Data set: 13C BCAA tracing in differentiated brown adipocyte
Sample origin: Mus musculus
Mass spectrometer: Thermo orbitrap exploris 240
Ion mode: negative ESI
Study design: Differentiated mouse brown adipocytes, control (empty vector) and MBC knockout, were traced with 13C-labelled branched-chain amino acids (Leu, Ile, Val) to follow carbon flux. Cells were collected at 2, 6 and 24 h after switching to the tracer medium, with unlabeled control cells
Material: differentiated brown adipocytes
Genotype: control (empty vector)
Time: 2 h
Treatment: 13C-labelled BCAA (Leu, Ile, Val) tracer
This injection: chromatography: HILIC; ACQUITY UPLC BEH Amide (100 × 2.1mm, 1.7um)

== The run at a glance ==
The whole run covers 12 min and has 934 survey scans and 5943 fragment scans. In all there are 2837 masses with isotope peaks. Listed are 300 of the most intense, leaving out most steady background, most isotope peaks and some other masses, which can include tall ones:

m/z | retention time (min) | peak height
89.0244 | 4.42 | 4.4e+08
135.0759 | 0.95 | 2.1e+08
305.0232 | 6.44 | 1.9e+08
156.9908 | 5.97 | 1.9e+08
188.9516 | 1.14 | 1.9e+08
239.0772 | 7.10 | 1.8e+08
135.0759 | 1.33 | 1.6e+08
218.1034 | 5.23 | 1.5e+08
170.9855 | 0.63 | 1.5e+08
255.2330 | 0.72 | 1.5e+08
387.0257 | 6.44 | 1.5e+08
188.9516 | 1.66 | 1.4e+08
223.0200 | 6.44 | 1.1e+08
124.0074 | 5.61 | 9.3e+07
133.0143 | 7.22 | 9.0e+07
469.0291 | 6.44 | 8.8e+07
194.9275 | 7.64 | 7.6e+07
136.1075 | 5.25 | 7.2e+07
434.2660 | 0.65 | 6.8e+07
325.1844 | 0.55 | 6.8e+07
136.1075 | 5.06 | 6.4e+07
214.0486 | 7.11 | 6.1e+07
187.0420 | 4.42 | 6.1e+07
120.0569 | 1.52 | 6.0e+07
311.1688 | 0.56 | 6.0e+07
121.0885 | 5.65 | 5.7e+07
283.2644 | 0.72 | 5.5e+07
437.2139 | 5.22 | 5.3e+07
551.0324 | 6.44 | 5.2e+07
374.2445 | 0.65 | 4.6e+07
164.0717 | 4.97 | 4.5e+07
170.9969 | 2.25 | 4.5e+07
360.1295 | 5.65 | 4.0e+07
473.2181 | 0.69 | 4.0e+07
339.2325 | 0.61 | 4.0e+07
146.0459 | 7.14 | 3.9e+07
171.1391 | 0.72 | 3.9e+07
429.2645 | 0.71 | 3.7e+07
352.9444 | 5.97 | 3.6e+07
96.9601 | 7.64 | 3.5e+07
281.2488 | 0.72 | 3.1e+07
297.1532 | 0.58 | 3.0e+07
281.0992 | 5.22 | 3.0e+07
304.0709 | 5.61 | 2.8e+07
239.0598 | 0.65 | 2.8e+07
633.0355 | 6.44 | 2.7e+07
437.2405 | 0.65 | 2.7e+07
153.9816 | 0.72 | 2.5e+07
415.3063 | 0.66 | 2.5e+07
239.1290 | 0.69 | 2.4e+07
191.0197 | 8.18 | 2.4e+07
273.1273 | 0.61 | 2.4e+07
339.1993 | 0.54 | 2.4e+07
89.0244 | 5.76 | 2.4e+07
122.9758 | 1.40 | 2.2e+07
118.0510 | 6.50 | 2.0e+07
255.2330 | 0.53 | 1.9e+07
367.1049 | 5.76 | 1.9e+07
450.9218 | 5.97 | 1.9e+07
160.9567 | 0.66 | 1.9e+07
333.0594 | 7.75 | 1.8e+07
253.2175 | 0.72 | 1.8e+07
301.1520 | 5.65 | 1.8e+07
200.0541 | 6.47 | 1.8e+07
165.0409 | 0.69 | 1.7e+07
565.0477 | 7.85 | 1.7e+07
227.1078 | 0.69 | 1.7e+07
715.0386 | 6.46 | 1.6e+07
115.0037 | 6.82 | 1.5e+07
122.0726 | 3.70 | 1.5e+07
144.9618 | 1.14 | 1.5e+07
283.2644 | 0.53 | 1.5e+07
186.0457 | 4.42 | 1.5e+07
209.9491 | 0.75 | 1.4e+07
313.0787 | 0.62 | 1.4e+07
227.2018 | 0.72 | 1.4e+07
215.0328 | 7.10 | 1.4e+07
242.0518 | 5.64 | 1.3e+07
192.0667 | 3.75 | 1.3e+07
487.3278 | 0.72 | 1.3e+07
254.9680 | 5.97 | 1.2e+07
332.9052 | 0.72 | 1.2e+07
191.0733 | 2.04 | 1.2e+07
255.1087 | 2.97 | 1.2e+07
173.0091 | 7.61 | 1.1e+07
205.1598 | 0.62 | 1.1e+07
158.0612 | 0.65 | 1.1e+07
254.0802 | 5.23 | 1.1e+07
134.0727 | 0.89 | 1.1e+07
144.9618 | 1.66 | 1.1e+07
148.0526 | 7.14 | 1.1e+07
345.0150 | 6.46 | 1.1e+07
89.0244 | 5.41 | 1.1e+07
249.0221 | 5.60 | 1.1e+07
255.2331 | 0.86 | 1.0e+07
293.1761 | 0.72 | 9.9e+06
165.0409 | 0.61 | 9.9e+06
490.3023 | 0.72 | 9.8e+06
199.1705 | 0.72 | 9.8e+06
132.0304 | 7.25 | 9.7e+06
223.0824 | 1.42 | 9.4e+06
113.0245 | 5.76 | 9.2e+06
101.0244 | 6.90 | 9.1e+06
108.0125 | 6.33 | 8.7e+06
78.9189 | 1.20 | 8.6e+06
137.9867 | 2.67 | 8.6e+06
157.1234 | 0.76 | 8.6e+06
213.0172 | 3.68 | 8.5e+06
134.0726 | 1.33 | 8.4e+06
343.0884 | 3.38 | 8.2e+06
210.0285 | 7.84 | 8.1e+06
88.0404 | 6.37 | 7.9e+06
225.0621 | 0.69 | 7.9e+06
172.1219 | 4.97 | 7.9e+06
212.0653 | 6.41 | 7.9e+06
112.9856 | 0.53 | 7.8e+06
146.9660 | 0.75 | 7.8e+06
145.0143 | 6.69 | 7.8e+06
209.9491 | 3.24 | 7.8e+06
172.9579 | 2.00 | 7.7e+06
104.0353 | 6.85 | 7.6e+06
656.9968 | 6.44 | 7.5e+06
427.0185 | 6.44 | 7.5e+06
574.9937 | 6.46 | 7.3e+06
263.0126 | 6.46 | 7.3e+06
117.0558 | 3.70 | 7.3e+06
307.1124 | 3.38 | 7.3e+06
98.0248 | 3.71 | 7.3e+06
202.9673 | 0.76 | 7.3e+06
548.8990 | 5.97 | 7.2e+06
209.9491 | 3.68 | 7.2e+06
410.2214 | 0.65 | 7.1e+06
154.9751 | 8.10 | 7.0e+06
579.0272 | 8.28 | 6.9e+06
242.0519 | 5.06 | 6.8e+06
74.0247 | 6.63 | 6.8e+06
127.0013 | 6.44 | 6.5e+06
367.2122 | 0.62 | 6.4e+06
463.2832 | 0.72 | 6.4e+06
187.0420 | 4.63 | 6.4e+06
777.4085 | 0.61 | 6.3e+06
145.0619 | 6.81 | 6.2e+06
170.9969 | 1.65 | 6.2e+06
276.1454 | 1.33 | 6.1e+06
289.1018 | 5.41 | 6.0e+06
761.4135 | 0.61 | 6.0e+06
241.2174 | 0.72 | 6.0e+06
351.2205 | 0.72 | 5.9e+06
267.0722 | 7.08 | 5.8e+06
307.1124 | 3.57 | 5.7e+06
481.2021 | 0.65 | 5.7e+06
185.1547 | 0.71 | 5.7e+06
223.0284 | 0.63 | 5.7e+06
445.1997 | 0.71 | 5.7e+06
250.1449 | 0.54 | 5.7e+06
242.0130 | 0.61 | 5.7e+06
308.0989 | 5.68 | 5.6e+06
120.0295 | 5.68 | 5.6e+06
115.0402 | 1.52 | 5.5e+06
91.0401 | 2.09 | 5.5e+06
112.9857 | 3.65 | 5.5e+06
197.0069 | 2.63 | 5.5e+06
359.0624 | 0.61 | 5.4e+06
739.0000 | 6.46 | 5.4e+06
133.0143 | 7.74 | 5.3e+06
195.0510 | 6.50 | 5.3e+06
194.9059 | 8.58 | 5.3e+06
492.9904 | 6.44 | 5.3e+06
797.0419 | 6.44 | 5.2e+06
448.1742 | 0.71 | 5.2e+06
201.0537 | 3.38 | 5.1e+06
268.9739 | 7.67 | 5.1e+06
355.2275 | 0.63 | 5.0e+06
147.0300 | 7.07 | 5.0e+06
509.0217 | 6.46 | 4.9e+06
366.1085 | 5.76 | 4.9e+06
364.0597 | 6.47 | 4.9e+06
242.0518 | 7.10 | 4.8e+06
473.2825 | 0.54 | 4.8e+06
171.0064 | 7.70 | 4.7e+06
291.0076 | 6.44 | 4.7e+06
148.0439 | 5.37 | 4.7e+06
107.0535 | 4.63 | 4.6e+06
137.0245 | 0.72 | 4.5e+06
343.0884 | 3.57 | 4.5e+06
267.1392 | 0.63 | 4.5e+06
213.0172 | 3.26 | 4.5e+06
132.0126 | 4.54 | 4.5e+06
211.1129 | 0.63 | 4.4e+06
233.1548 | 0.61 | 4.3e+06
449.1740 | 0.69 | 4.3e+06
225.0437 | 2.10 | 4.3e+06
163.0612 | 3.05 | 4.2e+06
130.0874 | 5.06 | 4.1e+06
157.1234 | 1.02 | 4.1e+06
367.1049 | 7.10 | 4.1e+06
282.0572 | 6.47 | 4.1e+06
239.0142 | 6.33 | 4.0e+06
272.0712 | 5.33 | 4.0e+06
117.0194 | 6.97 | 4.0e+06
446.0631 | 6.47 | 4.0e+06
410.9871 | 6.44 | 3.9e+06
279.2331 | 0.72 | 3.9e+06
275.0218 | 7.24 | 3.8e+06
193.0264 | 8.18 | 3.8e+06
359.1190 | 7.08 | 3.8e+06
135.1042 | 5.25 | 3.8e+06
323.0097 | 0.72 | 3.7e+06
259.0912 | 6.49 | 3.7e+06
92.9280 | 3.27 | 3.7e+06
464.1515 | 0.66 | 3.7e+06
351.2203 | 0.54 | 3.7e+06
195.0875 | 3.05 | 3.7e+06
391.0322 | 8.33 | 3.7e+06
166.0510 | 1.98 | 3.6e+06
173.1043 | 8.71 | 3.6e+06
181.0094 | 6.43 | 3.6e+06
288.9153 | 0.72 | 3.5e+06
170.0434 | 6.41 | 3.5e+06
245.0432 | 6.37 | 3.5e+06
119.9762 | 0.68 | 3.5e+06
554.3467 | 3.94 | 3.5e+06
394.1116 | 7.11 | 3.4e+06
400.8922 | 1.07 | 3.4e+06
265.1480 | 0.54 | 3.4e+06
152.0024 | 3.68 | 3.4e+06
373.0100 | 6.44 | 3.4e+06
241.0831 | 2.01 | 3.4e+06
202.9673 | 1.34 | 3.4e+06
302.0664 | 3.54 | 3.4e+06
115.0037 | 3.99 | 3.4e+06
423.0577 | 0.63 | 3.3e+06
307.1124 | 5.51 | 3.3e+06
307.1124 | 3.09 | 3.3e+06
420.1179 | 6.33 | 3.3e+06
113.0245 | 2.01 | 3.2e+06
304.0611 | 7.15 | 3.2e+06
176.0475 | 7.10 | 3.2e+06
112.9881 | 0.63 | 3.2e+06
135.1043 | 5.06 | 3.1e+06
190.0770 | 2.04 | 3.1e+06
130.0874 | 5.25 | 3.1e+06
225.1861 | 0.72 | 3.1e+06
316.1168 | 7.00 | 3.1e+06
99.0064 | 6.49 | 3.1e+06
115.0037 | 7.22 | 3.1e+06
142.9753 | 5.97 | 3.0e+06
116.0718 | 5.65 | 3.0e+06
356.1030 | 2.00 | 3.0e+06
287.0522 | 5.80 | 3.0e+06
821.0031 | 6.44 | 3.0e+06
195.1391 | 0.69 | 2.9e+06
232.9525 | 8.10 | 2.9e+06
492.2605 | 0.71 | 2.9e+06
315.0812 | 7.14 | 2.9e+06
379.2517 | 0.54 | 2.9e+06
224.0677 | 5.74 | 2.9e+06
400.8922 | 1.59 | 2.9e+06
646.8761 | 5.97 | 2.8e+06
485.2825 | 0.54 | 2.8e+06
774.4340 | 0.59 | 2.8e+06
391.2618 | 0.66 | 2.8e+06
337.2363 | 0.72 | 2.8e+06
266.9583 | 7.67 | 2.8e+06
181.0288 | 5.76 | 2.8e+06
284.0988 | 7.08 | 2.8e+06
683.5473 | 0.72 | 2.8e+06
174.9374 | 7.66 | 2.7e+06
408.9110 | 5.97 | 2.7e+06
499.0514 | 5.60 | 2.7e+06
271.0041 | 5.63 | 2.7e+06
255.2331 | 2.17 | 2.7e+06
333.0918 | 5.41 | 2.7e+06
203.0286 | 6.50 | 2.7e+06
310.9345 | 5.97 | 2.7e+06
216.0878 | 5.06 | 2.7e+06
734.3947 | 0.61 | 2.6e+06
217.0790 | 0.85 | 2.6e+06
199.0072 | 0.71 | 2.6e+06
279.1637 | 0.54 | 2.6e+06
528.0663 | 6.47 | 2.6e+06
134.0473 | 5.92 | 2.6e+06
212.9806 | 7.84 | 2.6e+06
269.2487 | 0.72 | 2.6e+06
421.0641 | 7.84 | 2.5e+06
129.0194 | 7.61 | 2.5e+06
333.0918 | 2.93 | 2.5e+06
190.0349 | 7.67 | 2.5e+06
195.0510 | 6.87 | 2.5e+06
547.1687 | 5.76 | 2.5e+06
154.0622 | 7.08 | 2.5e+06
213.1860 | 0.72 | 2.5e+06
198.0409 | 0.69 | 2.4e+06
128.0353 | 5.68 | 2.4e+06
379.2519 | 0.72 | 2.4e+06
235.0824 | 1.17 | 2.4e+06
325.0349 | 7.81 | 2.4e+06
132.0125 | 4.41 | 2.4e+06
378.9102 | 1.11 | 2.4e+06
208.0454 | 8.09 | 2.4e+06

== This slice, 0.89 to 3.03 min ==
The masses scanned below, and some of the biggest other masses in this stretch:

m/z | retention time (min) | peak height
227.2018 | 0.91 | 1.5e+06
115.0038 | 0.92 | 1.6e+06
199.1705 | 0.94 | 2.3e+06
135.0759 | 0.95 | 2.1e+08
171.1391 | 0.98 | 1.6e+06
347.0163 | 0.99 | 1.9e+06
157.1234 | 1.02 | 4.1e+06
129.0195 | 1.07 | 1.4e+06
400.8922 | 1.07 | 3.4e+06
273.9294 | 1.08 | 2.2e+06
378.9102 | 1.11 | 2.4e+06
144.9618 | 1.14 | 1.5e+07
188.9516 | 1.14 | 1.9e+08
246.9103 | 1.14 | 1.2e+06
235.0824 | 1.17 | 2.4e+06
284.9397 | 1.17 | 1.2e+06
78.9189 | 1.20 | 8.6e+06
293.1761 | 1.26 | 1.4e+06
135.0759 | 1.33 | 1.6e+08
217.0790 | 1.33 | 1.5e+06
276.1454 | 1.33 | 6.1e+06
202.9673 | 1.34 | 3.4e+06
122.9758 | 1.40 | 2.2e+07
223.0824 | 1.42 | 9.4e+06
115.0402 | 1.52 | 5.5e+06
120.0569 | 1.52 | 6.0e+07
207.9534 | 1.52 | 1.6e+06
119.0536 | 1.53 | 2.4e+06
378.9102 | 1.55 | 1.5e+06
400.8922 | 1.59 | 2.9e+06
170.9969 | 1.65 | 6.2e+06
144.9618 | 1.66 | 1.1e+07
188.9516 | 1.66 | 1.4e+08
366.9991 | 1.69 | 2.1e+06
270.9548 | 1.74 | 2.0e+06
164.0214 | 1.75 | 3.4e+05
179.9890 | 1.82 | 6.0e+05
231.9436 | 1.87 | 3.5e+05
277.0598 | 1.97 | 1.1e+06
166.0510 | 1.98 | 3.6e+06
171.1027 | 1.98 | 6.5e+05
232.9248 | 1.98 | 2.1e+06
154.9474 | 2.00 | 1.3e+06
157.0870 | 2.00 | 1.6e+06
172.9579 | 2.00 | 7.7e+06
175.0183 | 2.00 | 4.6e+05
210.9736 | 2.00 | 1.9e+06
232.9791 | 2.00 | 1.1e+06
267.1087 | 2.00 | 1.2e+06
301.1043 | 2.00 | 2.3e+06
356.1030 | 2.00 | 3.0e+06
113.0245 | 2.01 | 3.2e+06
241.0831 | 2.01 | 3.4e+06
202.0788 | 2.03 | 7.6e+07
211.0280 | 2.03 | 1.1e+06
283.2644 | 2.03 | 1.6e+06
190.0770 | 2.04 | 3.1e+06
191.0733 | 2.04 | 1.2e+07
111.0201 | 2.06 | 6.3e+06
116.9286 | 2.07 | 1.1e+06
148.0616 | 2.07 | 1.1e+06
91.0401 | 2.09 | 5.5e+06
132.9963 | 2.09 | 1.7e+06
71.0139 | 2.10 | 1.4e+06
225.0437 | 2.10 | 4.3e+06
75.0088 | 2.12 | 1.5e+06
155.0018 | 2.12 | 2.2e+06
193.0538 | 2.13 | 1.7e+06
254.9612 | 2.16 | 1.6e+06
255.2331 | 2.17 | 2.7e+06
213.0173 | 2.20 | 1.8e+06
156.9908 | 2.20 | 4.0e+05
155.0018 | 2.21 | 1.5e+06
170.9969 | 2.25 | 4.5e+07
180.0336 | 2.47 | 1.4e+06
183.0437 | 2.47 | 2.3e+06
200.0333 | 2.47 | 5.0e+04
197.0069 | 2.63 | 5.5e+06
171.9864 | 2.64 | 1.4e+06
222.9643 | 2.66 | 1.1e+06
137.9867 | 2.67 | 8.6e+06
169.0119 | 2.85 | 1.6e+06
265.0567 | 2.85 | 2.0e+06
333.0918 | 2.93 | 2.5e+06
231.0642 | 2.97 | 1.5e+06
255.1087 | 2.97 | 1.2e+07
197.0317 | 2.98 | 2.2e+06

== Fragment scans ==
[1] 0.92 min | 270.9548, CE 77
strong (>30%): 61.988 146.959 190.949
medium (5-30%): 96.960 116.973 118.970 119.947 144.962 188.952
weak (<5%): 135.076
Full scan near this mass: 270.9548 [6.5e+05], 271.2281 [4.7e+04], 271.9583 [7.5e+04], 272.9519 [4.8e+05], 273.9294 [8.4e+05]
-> Ion formula C9H6Cl2NaO4-; adduct and structure open. Another ion of the same compound would help confirm this. Some main peaks are unassigned, so the spectrum may be mixed.

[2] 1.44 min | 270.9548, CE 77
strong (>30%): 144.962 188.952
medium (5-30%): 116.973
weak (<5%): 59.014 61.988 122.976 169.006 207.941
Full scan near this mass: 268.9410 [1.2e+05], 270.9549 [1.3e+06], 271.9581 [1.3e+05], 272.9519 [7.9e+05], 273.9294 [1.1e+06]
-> Likely inorganic or metal-containing ion. Estimated probability 0.80.

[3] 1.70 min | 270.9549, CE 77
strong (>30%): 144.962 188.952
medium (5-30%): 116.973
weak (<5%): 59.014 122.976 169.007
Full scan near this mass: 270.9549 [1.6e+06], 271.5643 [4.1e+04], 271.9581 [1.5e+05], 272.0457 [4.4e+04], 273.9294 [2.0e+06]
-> Likely inorganic or metal-containing ion. Estimated probability 0.80.

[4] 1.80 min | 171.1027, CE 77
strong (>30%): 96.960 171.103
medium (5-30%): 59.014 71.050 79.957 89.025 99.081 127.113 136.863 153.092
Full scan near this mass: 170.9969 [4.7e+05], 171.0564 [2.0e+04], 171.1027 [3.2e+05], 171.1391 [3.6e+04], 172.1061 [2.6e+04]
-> Ion formula probably C9H15O3-. The spectrum may be mixed.

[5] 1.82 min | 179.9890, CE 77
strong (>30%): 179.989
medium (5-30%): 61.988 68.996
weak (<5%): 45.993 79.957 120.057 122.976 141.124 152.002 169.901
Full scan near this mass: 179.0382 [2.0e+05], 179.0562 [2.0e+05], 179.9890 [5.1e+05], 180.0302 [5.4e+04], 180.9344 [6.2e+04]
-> Ion formula probably C3F6NO-. A better scan would help confirm this. Estimated probability 0.77.
Assigned peaks:
- 179.989 = C3F6NO- (precursor)
- 68.996 = CF3-

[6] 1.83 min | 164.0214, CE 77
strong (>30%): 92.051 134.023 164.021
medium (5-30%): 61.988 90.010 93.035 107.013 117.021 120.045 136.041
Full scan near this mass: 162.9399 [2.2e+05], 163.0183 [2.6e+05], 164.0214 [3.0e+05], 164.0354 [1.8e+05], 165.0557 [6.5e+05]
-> Ion formula C5H2N5O2-; adduct and structure open.

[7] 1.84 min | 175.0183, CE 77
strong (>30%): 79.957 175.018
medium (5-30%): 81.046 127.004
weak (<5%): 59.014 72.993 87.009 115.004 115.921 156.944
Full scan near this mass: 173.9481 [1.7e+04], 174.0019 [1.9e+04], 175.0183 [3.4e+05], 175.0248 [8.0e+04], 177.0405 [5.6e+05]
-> Likely formula C5H8N2O3S ([M-H]-, ion C5H7N2O3S-). Estimated probability 0.98.
Ranked candidates for C5H8N2O3S [M-H]-:
- Cc1nccn1CS(=O)(=O)O (in silico), p=14%
- Cn1ccnc1CS(=O)(=O)O (in silico), p=3%
- other, p=83%
Assigned peaks:
- 175.018 = C5H7N2O3S- (precursor)
- 81.046 = C4H5N2-

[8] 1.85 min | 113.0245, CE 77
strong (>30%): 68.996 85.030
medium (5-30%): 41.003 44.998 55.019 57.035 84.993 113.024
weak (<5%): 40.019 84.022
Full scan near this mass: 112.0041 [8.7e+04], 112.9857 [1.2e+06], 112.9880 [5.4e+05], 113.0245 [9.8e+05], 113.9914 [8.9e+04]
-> Ion formula C5H5O3-; adduct and structure open. May be an in-source fragment. Some main peaks are unassigned, so the spectrum may be mixed. The spectrum may be mixed.

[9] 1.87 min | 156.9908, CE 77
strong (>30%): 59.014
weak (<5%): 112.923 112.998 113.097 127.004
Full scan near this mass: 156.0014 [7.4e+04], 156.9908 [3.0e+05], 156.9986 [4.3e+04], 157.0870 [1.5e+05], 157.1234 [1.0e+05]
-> Mass differences fit H3PO4 to 59.014. By mass alone: 59.014 C2H3O2-. The spectrum may be mixed.

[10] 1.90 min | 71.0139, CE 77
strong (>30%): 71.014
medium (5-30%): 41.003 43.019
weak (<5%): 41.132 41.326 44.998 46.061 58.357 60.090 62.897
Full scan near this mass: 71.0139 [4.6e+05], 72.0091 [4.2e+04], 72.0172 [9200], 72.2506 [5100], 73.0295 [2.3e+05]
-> Ion formula C3H3O2-; adduct and structure open. May be an in-source fragment. Estimated probability 0.99.
Assigned peaks:
- 71.014 = C3H3O2- (precursor)
- 44.998 = CHO2-
- 43.019 = C2H3O-
- 41.003 = C2HO-

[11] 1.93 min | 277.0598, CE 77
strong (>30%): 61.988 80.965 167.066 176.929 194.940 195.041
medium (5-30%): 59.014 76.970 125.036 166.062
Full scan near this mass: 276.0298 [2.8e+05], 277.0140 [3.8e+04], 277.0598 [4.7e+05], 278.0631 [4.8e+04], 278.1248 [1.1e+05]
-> Ion formula C10H14ClN2O5-; adduct and structure open. Another ion of the same compound would help confirm this. Some main peaks are unassigned, so the spectrum may be mixed.

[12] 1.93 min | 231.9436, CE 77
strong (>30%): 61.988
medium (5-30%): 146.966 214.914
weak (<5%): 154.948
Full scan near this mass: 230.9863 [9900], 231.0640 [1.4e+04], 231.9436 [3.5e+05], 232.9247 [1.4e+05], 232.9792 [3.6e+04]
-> Reads as salt cluster ion (N3O9Na2-). Estimated probability 0.97.

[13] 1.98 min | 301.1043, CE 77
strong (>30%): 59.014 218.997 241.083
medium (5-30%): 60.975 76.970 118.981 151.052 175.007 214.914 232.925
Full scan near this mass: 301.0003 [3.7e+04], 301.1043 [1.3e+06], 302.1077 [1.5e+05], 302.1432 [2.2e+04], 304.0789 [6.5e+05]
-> Ion formula C12H17N2O7-; adduct and structure open. Estimated probability 1.00. Class: Pyrimidine nucleosides.
Assigned peaks:
- 241.083 = C10H13N2O5-
- 151.052 = C7H7N2O2-
- 59.014 = C2H3O2-

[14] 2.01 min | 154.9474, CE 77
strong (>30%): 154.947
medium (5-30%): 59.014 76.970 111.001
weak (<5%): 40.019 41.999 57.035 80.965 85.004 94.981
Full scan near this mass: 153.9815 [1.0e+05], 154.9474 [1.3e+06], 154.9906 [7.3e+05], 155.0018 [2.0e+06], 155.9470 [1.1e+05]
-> The ion at 76.970 would be the monomer if this is a proton-bound dimer. The spectrum may be mixed.

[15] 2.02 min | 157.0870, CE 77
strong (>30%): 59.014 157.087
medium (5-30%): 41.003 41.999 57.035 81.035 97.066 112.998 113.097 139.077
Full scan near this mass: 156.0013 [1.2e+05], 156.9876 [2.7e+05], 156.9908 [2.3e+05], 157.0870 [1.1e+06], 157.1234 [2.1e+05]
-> Likely formula C8H14O3 ([M-H]-, ion C8H13O3-). Estimated probability 0.95.
Assigned peaks:
- 157.087 = C8H13O3- (precursor)
- 139.077 = C8H11O2-
- 113.097 = C7H13O-
- 97.066 = C6H9O-
- 81.035 = C5H5O-
- 59.014 = C2H3O2-
- 57.035 = C3H5O-
- 41.003 = C2HO-

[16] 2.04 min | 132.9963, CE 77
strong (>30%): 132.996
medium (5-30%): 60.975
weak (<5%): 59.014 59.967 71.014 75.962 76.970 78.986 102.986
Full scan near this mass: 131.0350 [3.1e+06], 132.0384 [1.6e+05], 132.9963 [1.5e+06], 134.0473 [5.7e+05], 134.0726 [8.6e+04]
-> Ion formula probably C4H5O3S-. Estimated probability 0.66.
Assigned peaks:
- 132.996 = C4H5O3S- (precursor)
- 102.986 = C3H3O2S-
- 78.986 = CH3O2S-
- 76.970 = CHO2S-
- 71.014 = C3H3O2-
- 60.975 = CHOS-

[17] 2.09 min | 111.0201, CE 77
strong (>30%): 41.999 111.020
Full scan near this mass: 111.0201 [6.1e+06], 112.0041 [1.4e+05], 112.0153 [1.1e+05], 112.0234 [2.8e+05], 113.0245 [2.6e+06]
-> Likely formula C4H4N2O2 ([M-H]-, ion C4H3N2O2-). A better scan would help confirm this. Estimated probability 0.73.
Assigned peaks:
- 111.020 = C4H3N2O2- (precursor)
- 41.999 = CNO-

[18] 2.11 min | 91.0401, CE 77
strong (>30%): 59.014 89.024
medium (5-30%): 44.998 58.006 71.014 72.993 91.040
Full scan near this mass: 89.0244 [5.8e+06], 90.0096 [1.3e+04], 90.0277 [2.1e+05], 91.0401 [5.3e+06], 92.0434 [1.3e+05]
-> Ion formula C3H7O3-; adduct and structure open. Estimated probability 1.00. Class: Organooxygen compounds.
Assigned peaks:
- 91.040 = C3H7O3- (precursor)
- 59.014 = C2H3O2-
- 44.998 = CHO2-

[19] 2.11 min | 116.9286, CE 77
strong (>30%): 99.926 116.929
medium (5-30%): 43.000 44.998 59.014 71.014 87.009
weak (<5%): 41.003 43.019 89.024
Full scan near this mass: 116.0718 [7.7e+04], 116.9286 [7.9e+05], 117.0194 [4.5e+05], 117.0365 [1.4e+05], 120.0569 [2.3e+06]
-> Unassigned. The spectrum may be mixed.

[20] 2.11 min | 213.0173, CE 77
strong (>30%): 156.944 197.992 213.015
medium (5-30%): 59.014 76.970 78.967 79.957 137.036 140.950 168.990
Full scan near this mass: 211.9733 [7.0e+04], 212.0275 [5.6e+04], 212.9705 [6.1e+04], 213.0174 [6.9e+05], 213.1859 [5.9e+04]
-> Likely inorganic or metal-containing ion. Estimated probability 0.80.

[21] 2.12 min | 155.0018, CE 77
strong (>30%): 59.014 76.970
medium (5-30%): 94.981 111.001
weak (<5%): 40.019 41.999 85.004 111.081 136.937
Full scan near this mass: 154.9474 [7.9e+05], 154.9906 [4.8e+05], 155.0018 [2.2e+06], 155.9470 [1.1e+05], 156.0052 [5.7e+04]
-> [M+CH3COO]- of CH4O3S; best candidate, uncertain: Methanesulfonic acid, CS(=O)(=O)O. Another ion of the same compound would help confirm this. Estimated probability 0.57.
Assigned peaks:
- 94.981 = CH3O3S-
- 76.970 = CHO2S-
- 59.014 = C2H3O2-

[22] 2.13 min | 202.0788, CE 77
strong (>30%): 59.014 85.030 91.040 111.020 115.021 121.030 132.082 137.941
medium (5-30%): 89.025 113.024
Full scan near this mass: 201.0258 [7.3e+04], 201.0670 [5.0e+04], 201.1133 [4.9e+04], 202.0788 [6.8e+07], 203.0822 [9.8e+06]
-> Unknown.

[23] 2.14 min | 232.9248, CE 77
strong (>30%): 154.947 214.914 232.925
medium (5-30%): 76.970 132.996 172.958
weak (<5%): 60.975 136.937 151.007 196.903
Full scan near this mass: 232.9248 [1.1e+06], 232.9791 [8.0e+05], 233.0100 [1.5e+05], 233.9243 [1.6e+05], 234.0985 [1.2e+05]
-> Likely inorganic or metal-containing ion. Estimated probability 0.80.

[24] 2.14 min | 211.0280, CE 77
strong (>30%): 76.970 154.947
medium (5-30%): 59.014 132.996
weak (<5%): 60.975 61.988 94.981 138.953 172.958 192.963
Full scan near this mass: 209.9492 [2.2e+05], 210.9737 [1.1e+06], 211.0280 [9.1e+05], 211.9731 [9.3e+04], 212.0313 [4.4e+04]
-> Likely inorganic or metal-containing ion. Estimated probability 0.80. The spectrum may be mixed.

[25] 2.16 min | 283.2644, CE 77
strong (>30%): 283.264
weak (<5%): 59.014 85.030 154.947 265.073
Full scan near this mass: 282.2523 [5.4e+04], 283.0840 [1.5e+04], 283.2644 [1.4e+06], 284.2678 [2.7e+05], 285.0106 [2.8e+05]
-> Likely formula C18H36O2 ([M-H]-, ion C18H35O2-). Estimated probability 0.71.
Ranked candidates for C18H36O2 [M-H]-:
- Palmityl acetate, CCCCCCCCCCCCCCCCOC(C)=O, p=28%
- other, p=72%
Assigned peaks:
- 283.264 = C18H35O2- (precursor)
- 85.030 = C4H5O2-
- 59.014 = C2H3O2-

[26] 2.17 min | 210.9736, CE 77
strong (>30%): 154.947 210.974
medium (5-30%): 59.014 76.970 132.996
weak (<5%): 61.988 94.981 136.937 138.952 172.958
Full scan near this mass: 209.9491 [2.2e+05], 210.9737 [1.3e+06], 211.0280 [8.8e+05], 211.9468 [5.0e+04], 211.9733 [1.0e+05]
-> Likely inorganic or metal-containing ion. Estimated probability 0.80.

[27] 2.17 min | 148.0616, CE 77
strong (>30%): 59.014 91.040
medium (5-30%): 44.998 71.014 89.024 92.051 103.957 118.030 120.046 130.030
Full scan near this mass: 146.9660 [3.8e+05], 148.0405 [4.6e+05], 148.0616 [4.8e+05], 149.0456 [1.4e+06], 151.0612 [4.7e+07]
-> Likely formula C5H11NO4 ([M-H]-, ion C5H10NO4-). Estimated probability 0.86. The spectrum may be mixed.
Ranked candidates for C5H11NO4 [M-H]-:
- N-(2,3-dihydroxypropoxymethyl)formamide, O=CNCOCC(O)CO, p=17%
- 2,3-dihydroxypropyl N-methylcarbamate, CNC(=O)OCC(O)CO, p=6%
- 1,3-dihydroxypropan-2-yl N-methylcarbamate, CNC(=O)OC(CO)CO, p=6%
- other, p=71%
Assigned peaks:
- 91.040 = C3H7O3-
- 89.024 = C3H5O3-
- 71.014 = C3H3O2-
- 59.014 = C2H3O2-
- 44.998 = CHO2-

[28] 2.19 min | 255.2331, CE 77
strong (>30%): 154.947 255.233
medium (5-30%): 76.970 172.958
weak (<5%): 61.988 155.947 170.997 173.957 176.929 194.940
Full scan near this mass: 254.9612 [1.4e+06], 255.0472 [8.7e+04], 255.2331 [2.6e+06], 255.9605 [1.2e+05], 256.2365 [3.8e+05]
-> Ion formula C16H31O2-; adduct and structure open.

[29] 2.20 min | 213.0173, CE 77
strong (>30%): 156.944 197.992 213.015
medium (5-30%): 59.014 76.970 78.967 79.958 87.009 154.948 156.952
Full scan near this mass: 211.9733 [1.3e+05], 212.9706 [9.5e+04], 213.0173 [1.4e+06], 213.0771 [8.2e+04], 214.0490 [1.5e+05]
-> Likely inorganic or metal-containing ion. Estimated probability 0.80.

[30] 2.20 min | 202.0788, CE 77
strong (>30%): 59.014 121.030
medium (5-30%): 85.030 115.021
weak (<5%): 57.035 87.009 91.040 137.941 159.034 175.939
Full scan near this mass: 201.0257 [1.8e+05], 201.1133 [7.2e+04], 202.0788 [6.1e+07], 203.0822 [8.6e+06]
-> No confident match or formula.

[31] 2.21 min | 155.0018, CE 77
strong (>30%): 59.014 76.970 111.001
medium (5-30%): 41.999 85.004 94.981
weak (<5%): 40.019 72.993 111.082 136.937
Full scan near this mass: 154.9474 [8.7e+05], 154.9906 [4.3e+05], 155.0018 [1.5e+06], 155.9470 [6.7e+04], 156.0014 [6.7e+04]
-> Ion formula probably C3H7O5S-. This spectrum alone may not be enough to confirm it. Estimated probability 0.84.
Ranked candidates for C3H8O5S [M-H]-:
- LLQ, O=S(=O)(O)CC(O)CO, p=45%
- 2,2-dihydroxypropane-1-sulfonic acid, CC(O)(O)CS(=O)(=O)O, p=3%
- other, p=52%
Assigned peaks:
- 94.981 = CH3O3S-
- 76.970 = CHO2S-
- 59.014 = C2H3O2-

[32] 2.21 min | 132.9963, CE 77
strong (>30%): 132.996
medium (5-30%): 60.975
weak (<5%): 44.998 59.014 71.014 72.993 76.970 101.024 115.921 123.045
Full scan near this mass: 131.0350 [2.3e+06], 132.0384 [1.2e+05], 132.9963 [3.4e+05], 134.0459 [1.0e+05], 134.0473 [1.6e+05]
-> Ion formula probably C4H5O3S-. Estimated probability 0.66.
Ranked candidates for C4H6O3S [M-H]-:
- 4-(hydroxymethyl)-1,3-dioxolane-2-thione, OCC1COC(=S)O1, p=35%
- other, p=65%
Assigned peaks:
- 132.996 = C4H5O3S- (precursor)
- 101.024 = C4H5O3-
- 76.970 = CHO2S-
- 72.993 = C2HO3-
- 71.014 = C3H3O2-
- 60.975 = CHOS-
- 59.014 = C2H3O2-
- 44.998 = CHO2-

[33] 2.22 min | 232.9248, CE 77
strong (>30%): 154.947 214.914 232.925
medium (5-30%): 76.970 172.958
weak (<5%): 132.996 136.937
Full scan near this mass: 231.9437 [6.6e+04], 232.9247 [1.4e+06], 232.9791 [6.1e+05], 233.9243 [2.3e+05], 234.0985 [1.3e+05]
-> Likely inorganic or metal-containing ion. Estimated probability 0.80.

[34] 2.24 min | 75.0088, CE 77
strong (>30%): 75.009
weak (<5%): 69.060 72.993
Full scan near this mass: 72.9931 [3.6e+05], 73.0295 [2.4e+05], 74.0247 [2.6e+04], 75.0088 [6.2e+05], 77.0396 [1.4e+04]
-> Ion formula C2H3O3-; adduct and structure open. A better scan would help confirm this.

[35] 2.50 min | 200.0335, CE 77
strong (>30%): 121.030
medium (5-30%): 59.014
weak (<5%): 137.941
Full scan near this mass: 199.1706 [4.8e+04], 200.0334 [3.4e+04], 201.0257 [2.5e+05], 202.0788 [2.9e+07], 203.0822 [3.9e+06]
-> Tentative formulas, best first: C4H11NO6P-, score 0.14. By mass alone: 59.014 C2H3O2-. The spectrum may be mixed.

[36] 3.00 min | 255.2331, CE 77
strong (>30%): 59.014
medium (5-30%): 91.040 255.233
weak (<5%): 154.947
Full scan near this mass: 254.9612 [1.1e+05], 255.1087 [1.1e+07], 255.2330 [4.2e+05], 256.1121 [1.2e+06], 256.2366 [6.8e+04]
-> Likely formula C16H32O2 ([M-H]-, ion C16H31O2-). Estimated probability 0.78. The spectrum may be mixed.
Ranked candidates for C16H32O2 [M-H]-:
- Tetradecyl acetate, CCCCCCCCCCCCCCOC(C)=O, p=28%
- other, p=72%
Assigned peaks:
- 255.233 = C16H31O2- (precursor)
- 59.014 = C2H3O2-

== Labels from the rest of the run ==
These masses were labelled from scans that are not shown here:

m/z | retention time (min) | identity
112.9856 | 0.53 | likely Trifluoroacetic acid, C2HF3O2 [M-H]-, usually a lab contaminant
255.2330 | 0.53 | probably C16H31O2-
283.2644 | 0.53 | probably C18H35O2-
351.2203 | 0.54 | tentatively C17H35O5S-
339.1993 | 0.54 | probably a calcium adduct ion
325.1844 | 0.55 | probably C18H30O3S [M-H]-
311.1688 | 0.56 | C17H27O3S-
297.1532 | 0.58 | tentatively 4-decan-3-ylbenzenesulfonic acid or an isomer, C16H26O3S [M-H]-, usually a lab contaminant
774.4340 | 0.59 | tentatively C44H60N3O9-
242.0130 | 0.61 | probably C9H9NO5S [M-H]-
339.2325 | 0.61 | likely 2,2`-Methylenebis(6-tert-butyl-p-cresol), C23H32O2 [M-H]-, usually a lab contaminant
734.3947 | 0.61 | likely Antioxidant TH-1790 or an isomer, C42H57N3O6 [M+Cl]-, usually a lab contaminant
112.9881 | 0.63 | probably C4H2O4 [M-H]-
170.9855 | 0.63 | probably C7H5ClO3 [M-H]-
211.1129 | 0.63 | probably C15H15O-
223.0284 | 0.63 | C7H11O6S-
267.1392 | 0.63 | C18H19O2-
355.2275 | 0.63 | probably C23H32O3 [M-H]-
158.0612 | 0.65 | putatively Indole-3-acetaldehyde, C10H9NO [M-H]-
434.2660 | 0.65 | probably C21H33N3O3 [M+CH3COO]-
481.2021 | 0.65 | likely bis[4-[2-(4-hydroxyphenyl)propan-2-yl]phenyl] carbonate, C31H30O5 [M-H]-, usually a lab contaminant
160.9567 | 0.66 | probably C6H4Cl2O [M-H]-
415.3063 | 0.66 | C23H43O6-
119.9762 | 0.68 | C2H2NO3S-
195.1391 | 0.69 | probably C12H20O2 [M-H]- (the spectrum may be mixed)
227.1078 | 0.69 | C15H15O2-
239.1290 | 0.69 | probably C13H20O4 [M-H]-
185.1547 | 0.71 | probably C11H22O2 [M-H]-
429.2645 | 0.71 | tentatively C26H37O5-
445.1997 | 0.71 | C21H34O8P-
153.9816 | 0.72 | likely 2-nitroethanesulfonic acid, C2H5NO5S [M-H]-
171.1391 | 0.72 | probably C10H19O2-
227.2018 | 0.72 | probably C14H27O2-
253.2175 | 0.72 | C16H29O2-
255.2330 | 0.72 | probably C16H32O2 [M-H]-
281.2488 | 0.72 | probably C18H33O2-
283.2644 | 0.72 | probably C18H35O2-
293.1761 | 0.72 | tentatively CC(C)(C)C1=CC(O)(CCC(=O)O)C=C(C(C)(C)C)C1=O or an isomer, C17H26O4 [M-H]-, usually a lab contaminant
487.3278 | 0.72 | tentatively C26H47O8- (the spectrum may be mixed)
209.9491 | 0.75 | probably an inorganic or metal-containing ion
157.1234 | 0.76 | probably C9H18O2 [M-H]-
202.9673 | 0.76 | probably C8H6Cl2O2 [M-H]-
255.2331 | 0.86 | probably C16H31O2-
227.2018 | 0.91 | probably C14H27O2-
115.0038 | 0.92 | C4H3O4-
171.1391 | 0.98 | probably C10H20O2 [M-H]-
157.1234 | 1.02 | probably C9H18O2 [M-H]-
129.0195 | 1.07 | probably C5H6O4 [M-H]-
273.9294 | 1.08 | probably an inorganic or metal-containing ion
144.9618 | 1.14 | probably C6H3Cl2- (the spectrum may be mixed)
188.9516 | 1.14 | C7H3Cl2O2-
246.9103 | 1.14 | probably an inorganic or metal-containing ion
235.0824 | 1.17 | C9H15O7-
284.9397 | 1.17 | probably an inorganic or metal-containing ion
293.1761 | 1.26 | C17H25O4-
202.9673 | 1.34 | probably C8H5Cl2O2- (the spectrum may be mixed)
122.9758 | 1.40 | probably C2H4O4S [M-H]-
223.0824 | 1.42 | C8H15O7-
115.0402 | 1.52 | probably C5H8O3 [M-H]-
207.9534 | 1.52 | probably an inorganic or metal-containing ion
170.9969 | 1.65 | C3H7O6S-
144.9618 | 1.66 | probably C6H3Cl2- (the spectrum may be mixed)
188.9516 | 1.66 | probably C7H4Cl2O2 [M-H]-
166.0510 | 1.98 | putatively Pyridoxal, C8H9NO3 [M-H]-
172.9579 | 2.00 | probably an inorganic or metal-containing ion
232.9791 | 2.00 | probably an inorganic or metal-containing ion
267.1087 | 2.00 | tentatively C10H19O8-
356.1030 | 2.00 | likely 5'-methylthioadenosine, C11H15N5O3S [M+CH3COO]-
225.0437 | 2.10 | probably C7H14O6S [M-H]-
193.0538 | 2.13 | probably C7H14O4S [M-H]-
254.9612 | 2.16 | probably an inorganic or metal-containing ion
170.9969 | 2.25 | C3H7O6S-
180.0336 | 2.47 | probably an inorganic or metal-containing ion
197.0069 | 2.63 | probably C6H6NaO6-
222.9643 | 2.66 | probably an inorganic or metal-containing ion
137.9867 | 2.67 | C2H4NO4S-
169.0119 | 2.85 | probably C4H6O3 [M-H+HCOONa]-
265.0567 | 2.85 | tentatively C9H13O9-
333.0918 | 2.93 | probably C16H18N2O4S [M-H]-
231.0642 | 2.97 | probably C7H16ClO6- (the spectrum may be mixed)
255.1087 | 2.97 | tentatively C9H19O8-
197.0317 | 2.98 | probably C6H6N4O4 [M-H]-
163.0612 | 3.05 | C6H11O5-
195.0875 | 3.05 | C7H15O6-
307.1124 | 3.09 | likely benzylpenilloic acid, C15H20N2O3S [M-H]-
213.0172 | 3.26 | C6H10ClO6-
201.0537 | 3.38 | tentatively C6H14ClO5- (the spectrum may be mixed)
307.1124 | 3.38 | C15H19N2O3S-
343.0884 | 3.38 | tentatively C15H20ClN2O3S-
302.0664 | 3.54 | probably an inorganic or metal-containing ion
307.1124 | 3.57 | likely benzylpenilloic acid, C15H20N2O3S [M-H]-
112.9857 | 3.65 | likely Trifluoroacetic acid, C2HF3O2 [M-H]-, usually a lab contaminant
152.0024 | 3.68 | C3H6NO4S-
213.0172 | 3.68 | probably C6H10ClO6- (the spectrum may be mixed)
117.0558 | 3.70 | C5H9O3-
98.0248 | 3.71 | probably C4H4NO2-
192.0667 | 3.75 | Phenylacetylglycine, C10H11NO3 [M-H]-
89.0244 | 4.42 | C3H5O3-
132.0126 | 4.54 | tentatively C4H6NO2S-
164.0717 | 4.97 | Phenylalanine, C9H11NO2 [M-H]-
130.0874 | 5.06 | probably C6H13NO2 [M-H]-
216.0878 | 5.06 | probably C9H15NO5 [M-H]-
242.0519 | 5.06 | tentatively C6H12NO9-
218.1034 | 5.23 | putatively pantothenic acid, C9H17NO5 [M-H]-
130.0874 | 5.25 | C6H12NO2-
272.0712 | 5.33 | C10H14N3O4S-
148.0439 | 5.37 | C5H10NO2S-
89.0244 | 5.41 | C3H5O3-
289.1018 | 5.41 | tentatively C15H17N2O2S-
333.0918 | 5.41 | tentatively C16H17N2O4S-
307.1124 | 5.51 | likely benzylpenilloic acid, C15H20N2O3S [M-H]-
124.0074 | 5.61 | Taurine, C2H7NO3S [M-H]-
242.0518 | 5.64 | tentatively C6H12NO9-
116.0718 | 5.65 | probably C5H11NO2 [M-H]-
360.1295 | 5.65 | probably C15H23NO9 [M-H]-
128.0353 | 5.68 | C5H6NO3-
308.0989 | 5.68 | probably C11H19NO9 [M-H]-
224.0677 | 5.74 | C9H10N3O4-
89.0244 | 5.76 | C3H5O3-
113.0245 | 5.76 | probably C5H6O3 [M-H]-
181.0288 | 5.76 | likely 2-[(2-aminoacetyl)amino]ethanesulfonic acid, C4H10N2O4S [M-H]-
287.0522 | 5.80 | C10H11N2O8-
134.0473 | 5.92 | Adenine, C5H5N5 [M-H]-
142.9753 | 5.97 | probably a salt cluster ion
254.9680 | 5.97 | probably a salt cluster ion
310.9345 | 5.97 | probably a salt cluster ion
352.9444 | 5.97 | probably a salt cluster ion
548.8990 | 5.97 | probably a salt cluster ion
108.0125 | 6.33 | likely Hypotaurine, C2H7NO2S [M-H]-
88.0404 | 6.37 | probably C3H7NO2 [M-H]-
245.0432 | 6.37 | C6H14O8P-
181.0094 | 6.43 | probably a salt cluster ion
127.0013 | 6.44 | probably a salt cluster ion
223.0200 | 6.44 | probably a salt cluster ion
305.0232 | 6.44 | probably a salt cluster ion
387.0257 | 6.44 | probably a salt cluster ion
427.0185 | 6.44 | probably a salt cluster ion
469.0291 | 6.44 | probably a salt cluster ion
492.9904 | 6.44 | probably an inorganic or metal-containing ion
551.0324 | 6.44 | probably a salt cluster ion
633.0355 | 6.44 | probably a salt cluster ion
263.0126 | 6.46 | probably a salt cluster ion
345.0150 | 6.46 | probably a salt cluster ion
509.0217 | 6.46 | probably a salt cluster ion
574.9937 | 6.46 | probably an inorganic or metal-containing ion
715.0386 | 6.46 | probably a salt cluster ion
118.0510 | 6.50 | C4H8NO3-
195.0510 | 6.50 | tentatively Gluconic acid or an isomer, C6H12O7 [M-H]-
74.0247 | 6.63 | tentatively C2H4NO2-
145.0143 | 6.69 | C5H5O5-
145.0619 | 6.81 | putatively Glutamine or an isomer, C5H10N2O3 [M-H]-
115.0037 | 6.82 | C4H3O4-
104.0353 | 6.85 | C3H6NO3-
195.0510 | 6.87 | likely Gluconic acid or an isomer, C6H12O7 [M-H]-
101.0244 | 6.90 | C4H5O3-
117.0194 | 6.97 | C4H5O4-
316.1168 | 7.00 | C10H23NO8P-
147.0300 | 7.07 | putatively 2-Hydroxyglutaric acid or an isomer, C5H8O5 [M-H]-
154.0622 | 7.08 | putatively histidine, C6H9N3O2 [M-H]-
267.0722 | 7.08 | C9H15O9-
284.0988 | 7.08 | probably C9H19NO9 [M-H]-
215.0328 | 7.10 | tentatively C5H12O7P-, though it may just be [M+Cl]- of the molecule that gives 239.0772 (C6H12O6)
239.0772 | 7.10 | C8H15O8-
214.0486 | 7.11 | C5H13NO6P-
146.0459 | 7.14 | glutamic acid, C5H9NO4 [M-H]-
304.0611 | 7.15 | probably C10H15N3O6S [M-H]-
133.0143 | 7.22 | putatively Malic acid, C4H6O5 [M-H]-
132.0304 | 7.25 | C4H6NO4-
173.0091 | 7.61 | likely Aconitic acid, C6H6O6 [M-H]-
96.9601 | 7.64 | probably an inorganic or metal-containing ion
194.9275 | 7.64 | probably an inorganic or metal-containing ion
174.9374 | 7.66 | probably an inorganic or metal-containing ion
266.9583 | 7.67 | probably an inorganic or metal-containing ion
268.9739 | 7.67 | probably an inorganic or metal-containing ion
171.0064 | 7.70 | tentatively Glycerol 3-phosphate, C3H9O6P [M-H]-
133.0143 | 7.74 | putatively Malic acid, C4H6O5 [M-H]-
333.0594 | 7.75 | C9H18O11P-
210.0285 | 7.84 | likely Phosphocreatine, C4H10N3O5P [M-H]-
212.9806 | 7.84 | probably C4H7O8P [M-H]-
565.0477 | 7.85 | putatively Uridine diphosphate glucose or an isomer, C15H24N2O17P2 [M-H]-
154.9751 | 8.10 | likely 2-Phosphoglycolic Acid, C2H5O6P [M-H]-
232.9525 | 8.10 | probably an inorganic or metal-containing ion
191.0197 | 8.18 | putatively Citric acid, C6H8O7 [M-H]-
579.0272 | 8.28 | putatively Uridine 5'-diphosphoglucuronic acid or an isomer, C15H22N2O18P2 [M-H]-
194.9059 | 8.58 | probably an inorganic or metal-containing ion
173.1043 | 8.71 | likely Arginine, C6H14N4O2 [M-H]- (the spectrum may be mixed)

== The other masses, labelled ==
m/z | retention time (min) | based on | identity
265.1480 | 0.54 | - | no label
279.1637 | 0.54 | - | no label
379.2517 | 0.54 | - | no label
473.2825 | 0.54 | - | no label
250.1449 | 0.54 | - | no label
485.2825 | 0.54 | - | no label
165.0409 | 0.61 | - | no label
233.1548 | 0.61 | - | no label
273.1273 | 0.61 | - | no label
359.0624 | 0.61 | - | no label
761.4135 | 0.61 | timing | probably [M+NO3]- of the molecule that gives 734.3947 (likely Antioxidant TH-1790 or an isomer), usually a lab contaminant
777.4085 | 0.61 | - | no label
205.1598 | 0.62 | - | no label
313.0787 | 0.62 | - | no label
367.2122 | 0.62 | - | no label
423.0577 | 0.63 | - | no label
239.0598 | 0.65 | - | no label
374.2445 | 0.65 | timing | probably [M-H]- of the molecule that gives 434.2660 (C21H33N3O3)
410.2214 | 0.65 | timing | probably [M+Cl]- of the molecule that gives 434.2660 (C21H33N3O3)
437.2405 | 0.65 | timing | probably [M+NO3]- of the molecule that gives 434.2660 (C21H33N3O3)
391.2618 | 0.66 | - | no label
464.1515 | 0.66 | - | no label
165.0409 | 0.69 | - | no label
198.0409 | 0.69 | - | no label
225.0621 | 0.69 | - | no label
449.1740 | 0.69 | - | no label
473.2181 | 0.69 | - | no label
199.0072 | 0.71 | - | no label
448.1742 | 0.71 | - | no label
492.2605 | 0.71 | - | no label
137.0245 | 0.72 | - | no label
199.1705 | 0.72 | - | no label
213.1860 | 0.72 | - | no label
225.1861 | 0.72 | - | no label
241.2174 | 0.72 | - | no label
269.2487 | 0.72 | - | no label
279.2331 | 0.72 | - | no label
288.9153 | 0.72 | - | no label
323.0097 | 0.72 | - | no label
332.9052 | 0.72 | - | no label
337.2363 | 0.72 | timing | probably [M-H+CH3COONa]- of the molecule that gives 255.2330 (C16H32O2)
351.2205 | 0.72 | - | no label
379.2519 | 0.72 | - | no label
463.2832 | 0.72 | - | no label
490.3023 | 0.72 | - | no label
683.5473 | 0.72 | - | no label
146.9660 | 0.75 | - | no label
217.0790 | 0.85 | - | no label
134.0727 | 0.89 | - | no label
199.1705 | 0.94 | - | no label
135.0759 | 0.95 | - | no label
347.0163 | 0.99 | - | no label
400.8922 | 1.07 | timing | probably [2M+Na-2H]- of the molecule that gives 188.9516 (C7H4Cl2O2)
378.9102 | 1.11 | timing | probably [2M-H]- of the molecule that gives 188.9516 (C7H4Cl2O2)
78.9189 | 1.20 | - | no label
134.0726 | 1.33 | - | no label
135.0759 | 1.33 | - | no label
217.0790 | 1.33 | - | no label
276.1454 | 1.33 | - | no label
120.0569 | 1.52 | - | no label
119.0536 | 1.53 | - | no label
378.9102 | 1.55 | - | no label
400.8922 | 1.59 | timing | probably [2M+Na-2H]- of the molecule that gives 188.9516 (C7H4Cl2O2)
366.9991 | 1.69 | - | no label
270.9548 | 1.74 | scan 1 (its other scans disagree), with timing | probably [M-H+CH3COONa]- of the molecule that gives 188.9516 (C7H4Cl2O2)
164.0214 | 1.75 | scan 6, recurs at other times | probably C5H2N5O2- (perhaps background, or a peak's tail)
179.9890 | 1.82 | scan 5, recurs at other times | tentatively C3F6NO- (perhaps background, or a peak's tail)
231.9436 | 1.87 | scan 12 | probably a salt cluster ion
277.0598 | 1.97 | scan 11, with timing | probably [M+Cl]- of the molecule that gives 301.1043 (C10H14N2O5)
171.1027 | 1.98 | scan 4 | tentatively C9H15O3- (the spectrum may be mixed)
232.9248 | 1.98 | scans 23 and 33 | probably an inorganic or metal-containing ion
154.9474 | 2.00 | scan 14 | no label
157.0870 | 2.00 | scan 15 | probably C8H14O3 [M-H]-
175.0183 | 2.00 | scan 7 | probably C5H8N2O3S [M-H]-
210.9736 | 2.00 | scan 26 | probably an inorganic or metal-containing ion
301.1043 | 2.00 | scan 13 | C12H17N2O7-, which with 241.0831 and 277.0598 fits [M+CH3COO]- of C10H14N2O5
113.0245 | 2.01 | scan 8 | probably C5H5O3- (the spectrum may be mixed)
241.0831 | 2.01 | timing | probably [M-H]- of the molecule that gives 301.1043 (C10H14N2O5)
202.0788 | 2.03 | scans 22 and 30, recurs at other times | no label (perhaps background, or a peak's tail)
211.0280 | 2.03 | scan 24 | probably an inorganic or metal-containing ion
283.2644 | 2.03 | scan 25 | probably C18H36O2 [M-H]-
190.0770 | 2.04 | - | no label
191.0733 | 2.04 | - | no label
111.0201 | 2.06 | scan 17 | probably C4H4N2O2 [M-H]-
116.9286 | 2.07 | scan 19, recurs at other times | no label (perhaps background, or a peak's tail)
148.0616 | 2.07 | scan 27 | probably C5H11NO4 [M-H]- (the spectrum may be mixed)
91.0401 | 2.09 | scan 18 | C3H7O3-
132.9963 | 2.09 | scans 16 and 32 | tentatively C4H5O3S-
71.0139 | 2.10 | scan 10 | C3H3O2-
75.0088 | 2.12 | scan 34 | probably C2H3O3-
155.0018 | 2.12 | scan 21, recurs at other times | tentatively Methanesulfonic acid, CH4O3S [M+CH3COO]-, usually a lab contaminant (perhaps background, or a peak's tail)
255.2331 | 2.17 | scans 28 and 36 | probably C16H32O2 [M-H]- (the spectrum may be mixed)
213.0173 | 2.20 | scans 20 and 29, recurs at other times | probably an inorganic or metal-containing ion (perhaps background, or a peak's tail)
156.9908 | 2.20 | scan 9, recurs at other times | no label (perhaps background, or a peak's tail)
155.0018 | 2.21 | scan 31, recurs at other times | tentatively C3H7O5S- (perhaps background, or a peak's tail)
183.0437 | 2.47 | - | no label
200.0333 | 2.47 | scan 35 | no label
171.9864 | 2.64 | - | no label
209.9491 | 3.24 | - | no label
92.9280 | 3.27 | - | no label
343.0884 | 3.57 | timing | probably [M+Cl]- of the molecule that gives 307.1124 (likely benzylpenilloic acid)
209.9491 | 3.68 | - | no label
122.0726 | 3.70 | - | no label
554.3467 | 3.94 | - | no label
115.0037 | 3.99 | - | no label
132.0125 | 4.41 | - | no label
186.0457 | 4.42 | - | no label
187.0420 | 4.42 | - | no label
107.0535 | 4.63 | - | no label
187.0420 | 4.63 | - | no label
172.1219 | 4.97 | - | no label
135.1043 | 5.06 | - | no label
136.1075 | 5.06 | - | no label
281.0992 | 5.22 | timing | probably [M+NO3]- of the molecule that gives 218.1034 (putatively pantothenic acid)
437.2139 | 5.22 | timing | probably [2M-H]- of the molecule that gives 218.1034 (putatively pantothenic acid)
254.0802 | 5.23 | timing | probably [M+Cl]- of the molecule that gives 218.1034 (putatively pantothenic acid)
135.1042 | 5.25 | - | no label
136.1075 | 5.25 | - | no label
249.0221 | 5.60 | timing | probably [2M-H]- of the molecule that gives 124.0074 (Taurine)
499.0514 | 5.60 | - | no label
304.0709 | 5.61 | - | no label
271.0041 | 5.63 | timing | probably [2M+Na-2H]- of the molecule that gives 124.0074 (Taurine)
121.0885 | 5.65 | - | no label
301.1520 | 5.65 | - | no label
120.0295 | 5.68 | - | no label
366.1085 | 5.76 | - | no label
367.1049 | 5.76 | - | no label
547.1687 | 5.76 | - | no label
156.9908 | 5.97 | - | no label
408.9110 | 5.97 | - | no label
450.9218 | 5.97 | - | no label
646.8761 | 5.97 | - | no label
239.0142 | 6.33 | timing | probably [2M+Na-2H]- of the molecule that gives 108.0125 (likely Hypotaurine)
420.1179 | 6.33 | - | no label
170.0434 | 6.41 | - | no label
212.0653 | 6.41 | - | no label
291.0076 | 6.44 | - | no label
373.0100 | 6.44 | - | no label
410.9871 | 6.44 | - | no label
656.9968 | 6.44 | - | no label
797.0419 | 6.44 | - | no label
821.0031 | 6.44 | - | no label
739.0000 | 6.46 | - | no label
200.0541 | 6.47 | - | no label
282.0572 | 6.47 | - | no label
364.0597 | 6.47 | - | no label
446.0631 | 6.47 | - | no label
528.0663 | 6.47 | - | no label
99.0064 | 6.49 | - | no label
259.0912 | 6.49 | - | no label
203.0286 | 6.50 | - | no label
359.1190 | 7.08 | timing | probably [2M-H]- of the molecule that gives 239.0772 (C6H12O6)
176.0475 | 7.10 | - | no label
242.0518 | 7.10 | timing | probably [M+NO3]- of the molecule that gives 239.0772 (C6H12O6)
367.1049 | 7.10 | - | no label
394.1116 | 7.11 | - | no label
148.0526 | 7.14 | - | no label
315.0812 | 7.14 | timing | probably [2M+Na-2H]- of the molecule that gives 146.0459 (glutamic acid)
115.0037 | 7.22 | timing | probably [M-H-H2O]- of the molecule that gives 133.0143 (putatively Malic acid)
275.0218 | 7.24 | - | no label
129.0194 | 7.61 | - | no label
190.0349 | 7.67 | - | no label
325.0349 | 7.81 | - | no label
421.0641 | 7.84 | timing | probably [2M-H]- of the molecule that gives 210.0285 (likely Phosphocreatine)
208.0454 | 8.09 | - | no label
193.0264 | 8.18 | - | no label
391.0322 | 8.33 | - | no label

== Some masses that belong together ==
- At 0.61 min, 2 masses probably come from one molecule, likely Antioxidant TH-1790 or an isomer (C42H57N3O6), usually a lab contaminant: 734.3947 [M+Cl]- and 761.4135 [M+NO3]-.
- At 0.65 min, 4 masses probably come from one molecule, C21H33N3O3: 434.2660 [M+CH3COO]-, 374.2445 [M-H]-, 410.2214 [M+Cl]- and 437.2405 [M+NO3]-.
- At 0.72 min, 2 masses probably come from one molecule, C16H32O2: 255.2330 [M-H]- and 337.2363 [M-H+CH3COONa]-.
- At 1.14 min, 3 masses probably come from one molecule, C7H4Cl2O2: 188.9516 [M-H]-, 378.9102 [2M-H]- and 400.8922 [2M+Na-2H]-.
- At 1.66 min, 3 masses probably come from one molecule, C7H4Cl2O2: 188.9516 [M-H]-, 270.9548 [M-H+CH3COONa]- and 400.8922 [2M+Na-2H]-.
- At 2.00 min, 3 masses probably come from one molecule, C10H14N2O5: 301.1043 [M+CH3COO]-, 241.0831 [M-H]- and 277.0598 [M+Cl]-.
- At 3.57 min, 2 masses probably come from one molecule, likely benzylpenilloic acid (C15H20N2O3S): 307.1124 [M-H]- and 343.0884 [M+Cl]-.
- At 5.23 min, 4 masses probably come from one molecule, putatively pantothenic acid (C9H17NO5): 218.1034 [M-H]-, 254.0802 [M+Cl]-, 281.0992 [M+NO3]- and 437.2139 [2M-H]-.
- At 5.61 min, 3 masses probably come from one molecule, Taurine (C2H7NO3S): 124.0074 [M-H]-, 249.0221 [2M-H]- and 271.0041 [2M+Na-2H]-.
- At 6.33 min, 2 masses probably come from one molecule, likely Hypotaurine (C2H7NO2S): 108.0125 [M-H]- and 239.0142 [2M+Na-2H]-.
- At 7.10 min, 3 masses probably come from one molecule, C6H12O6: 239.0772 [M+CH3COO]-, 242.0518 [M+NO3]- and 359.1190 [2M-H]-.
- At 7.14 min, 2 masses probably come from one molecule, glutamic acid (C5H9NO4): 146.0459 [M-H]- and 315.0812 [2M+Na-2H]-.
- At 7.22 min, 2 masses probably come from one molecule, putatively Malic acid (C4H6O5): 133.0143 [M-H]- and 115.0037 [M-H-H2O]-.
- At 7.84 min, 2 masses probably come from one molecule, likely Phosphocreatine (C4H10N3O5P): 210.0285 [M-H]- and 421.0641 [2M-H]-.